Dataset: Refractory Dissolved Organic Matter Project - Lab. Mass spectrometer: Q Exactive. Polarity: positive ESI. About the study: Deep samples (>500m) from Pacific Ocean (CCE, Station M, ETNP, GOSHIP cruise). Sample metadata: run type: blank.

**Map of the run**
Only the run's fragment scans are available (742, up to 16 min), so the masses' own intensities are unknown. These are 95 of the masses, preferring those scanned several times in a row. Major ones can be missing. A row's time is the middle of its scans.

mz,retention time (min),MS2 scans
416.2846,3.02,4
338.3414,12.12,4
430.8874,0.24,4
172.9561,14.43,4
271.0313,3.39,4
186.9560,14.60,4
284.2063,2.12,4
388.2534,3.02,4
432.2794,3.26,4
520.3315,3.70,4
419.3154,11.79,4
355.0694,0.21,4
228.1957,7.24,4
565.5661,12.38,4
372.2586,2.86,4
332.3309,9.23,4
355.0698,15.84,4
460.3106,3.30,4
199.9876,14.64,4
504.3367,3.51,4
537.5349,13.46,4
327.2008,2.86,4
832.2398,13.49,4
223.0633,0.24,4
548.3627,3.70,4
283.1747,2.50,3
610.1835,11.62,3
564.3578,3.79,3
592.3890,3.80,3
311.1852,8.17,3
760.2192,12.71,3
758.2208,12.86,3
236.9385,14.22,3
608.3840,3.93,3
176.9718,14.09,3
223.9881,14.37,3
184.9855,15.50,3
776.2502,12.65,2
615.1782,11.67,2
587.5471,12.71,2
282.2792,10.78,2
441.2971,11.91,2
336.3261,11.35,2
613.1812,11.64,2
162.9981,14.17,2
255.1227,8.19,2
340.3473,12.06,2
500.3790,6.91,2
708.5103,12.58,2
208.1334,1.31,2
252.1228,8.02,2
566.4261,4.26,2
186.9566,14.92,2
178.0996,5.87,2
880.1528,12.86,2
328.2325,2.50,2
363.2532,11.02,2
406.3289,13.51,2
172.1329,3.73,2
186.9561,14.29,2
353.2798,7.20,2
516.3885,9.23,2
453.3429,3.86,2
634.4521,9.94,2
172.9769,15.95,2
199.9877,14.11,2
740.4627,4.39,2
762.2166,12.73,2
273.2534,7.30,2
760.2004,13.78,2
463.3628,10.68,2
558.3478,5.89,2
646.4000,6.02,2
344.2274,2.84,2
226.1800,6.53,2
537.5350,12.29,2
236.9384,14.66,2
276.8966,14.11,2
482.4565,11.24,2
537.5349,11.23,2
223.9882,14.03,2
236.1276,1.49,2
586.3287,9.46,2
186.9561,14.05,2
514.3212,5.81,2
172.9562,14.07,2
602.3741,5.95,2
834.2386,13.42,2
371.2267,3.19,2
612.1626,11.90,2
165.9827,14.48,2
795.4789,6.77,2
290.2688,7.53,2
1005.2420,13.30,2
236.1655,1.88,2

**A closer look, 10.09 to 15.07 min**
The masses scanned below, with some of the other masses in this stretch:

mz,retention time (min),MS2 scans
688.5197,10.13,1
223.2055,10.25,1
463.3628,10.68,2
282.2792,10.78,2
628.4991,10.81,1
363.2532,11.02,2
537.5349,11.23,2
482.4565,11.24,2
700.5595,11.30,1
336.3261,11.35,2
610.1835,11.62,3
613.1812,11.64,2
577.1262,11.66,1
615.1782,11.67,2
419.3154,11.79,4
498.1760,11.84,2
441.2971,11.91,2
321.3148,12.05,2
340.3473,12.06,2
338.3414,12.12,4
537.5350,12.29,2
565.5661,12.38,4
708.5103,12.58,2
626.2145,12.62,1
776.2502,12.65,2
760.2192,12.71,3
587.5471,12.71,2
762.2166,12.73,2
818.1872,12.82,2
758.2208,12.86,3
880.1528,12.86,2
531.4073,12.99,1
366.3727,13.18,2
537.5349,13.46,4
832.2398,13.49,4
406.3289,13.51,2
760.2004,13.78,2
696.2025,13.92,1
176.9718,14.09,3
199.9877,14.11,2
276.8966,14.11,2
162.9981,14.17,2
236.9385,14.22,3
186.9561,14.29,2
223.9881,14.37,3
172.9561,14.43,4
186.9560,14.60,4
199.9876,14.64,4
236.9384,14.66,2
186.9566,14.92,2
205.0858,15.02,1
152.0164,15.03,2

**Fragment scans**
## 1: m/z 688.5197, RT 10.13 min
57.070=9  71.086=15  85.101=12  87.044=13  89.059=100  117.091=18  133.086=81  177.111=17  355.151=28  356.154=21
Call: Ion formula C34H74NO12+; adduct and structure open. Likely class: Organooxygen compounds.
Peaks: 57.070 C4H9+; 71.086 C5H11+; 85.101 C6H13+; 87.044 C4H7O2+; 89.059 C4H9O2+; 117.091 C6H13O2+; 133.086 C6H13O3+; 177.111 C8H17O4+; 356.154 C13H26NO10+

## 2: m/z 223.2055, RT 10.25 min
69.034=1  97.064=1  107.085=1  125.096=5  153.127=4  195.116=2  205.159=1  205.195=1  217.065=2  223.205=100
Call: Ion formula C15H27O+; adduct and structure open.
Peaks: 69.034 C4H5O+; 97.064 C6H9O+; 107.085 C8H11+; 125.096 C8H13O+ (loss of C7H14); 153.127 C10H17O+ (loss of C5H10); 205.195 C15H25+ (loss of H2O); 223.205 C15H27O+ (precursor)
Chance of each structure for C15H26O [M+H]+: Valeranone, CC(C)C1CCC2(C)CCCC(=O)C2(C)C1 0.29; CC(C)C1CCC2(C)C(=O)CCCC2(C)C1 0.10; other 0.61

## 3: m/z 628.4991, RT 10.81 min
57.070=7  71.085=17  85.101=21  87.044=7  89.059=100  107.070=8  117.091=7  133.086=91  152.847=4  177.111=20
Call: Likely formula C32H66O10 ([M+NH4]+, ion C32H70NO10+). Likely class: Organooxygen compounds.
Peaks: 57.070 C4H9+; 71.085 C5H11+; 85.101 C6H13+; 87.044 C4H7O2+; 89.059 C4H9O2+; 107.070 C4H11O3+; 117.091 C6H13O2+; 133.086 C6H13O3+; 177.111 C8H17O4+
Chance of each structure for C32H66O10 [M+NH4]+: CCCCCCCCCCCCCCOCCOCCOCCOCCOCCOCCOCCOCCOCCO 0.50; other 0.50

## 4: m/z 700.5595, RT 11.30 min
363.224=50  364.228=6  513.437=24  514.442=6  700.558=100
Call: Tentative composition C36H78NO11+. A better scan would help confirm this.

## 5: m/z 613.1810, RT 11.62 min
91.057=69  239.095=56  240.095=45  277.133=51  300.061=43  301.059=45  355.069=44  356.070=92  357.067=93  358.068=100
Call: Unknown.

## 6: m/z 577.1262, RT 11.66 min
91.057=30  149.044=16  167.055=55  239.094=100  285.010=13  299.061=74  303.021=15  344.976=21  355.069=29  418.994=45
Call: Likely siloxane background ion.

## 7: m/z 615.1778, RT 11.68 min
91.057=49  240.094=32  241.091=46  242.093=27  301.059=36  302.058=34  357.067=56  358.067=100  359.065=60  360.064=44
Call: No annotation.

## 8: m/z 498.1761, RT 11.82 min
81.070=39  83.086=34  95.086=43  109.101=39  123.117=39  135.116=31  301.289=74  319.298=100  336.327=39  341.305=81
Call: Fragments with one fitting formula: 135.116 C10H15+, 109.101 C8H13+, 95.086 C7H11+, 83.086 C6H11+, 81.070 C6H9+.

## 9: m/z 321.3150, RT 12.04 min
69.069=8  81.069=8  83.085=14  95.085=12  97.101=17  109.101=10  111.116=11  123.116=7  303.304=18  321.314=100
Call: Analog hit: FA 18:1 | [M+H-H2O]+ | delta +56.0626 | +C4H8. That gives C22H41O+. Reads as C4H8 more (longer chain). The link is tentative.
Peaks: 69.069 C5H9+; 81.069 C6H9+; 83.085 C6H11+; 95.085 C7H11+; 97.101 C7H13+; 109.101 C8H13+; 111.116 C8H15+; 123.116 C9H15+; 303.304 C22H39+ (loss of H2O); 321.314 C22H41O+ (precursor)

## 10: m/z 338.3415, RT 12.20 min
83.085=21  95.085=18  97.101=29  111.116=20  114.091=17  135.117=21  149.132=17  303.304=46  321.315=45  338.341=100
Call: Likely formula C22H43NO ([M+H]+, ion C22H44NO+). Likely class: Fatty Acyls.
Peaks: 83.085 C6H11+; 95.085 C7H11+; 97.101 C7H13+; 111.116 C8H15+; 114.091 C6H12NO+; 135.117 C10H15+; 149.132 C11H17+; 303.304 C22H39+ (loss of H2O + NH3); 321.315 C22H41O+ (loss of NH3); 338.341 C22H44NO+ (precursor)

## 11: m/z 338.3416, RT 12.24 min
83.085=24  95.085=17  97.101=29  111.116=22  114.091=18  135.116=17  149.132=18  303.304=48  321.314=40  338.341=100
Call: Likely formula C22H43NO ([M+H]+, ion C22H44NO+). Likely class: Fatty Acyls.
Peaks: 83.085 C6H11+; 95.085 C7H11+; 97.101 C7H13+; 111.116 C8H15+; 114.091 C6H12NO+; 135.116 C10H15+; 149.132 C11H17+; 303.304 C22H39+ (loss of H2O + NH3); 321.314 C22H41O+ (loss of NH3); 338.341 C22H44NO+ (precursor)

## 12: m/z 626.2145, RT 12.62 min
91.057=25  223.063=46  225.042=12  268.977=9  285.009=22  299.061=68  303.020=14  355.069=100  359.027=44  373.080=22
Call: Likely siloxane background ion.

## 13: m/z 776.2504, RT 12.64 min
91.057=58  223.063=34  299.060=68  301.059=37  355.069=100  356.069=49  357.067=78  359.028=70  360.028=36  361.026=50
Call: Likely siloxane background ion.

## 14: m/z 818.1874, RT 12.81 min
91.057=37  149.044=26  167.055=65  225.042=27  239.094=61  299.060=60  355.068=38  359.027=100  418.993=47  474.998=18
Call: Likely siloxane background ion.

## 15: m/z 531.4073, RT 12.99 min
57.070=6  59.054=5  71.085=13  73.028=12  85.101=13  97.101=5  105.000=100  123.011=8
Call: [M+H]+ of C30H58O5S; probably CCCCCCCCCCCCOC(=O)CCSCCC(=O)OCCCCCCC(O)CCCCC or a near isomer. Likely class: Carboxylic acids and derivatives.
Peaks: 57.070 C4H9+; 71.085 C5H11+; 73.028 C3H5O2+; 85.101 C6H13+; 97.101 C7H13+; 105.000 C3H5O2S+; 123.011 C3H7O3S+

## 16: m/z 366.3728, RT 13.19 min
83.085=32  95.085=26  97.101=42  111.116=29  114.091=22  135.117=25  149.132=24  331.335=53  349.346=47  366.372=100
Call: Likely formula C24H47NO ([M+H]+, ion C24H48NO+). Likely class: Fatty Acyls.
Peaks: 83.085 C6H11+; 95.085 C7H11+; 97.101 C7H13+; 111.116 C8H15+; 114.091 C6H12NO+; 135.117 C10H15+; 149.132 C11H17+; 331.335 C24H43+ (loss of H2O + NH3); 349.346 C24H45O+ (loss of NH3); 366.372 C24H48NO+ (precursor)

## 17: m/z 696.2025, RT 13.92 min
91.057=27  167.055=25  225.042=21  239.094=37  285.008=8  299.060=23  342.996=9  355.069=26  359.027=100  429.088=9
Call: Likely siloxane background ion.

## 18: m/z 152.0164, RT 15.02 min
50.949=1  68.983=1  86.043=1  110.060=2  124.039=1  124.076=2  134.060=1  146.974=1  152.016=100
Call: Tentative composition C7H6NOS+.

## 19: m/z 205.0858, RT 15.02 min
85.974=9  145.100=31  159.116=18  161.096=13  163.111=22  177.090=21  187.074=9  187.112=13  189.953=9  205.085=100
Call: Likely formula C12H12O3 ([M+H]+, ion C12H13O3+).

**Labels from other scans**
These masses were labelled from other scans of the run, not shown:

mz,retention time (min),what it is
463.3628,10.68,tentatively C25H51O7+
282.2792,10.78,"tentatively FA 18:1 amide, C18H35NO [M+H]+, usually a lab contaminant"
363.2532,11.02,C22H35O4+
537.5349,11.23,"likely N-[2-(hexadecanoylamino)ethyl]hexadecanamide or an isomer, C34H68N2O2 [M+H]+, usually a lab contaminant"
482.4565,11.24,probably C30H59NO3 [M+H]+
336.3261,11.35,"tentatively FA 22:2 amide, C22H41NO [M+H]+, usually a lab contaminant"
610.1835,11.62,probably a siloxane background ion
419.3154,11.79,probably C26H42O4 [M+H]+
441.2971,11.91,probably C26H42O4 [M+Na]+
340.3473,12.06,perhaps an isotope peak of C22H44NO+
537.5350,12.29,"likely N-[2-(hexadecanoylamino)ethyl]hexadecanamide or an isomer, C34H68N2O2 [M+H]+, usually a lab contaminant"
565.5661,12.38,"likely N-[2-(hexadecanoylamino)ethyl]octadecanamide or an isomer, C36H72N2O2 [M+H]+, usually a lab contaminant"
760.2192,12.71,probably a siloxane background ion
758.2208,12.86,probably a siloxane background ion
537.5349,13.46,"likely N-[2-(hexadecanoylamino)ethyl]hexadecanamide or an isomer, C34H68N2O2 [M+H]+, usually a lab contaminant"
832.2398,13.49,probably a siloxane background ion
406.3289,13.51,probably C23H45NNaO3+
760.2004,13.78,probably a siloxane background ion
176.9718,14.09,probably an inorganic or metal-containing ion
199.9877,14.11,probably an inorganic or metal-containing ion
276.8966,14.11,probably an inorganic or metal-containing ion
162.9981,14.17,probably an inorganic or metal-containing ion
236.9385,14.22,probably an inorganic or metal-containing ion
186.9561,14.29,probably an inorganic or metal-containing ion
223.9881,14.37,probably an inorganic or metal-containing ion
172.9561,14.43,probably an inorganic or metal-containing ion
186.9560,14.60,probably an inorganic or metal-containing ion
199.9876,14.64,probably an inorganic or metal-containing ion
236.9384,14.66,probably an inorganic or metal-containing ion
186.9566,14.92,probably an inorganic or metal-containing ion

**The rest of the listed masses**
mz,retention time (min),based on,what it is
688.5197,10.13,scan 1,C34H74NO12+
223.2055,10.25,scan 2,C15H27O+
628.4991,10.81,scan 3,probably C32H66O10 [M+NH4]+
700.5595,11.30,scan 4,tentatively C36H78NO11+
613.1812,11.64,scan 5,no label
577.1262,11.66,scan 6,probably a siloxane background ion
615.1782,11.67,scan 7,no label
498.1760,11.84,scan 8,no label
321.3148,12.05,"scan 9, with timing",probably [M+H-NH3]+ of the molecule that gives 338.3414 (C22H43NO)
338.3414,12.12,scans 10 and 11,probably C22H43NO [M+H]+
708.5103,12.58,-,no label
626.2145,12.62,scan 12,probably a siloxane background ion
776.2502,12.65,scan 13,probably a siloxane background ion
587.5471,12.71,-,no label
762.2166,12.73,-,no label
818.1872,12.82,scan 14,probably a siloxane background ion
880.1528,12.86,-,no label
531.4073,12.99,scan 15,"likely CCCCCCCCCCCCOC(=O)CCSCCC(=O)OCCCCCCC(O)CCCCC or an isomer, C30H58O5S [M+H]+, usually a lab contaminant"
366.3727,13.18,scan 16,probably C24H47NO [M+H]+
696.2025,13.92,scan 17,probably a siloxane background ion
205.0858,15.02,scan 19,probably C12H12O3 [M+H]+
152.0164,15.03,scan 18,tentatively C7H6NOS+

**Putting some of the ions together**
- At 12.12 min, 2 masses probably come from one molecule, C22H43NO: 338.3414 [M+H]+ and 321.3148 [M+H-NH3]+.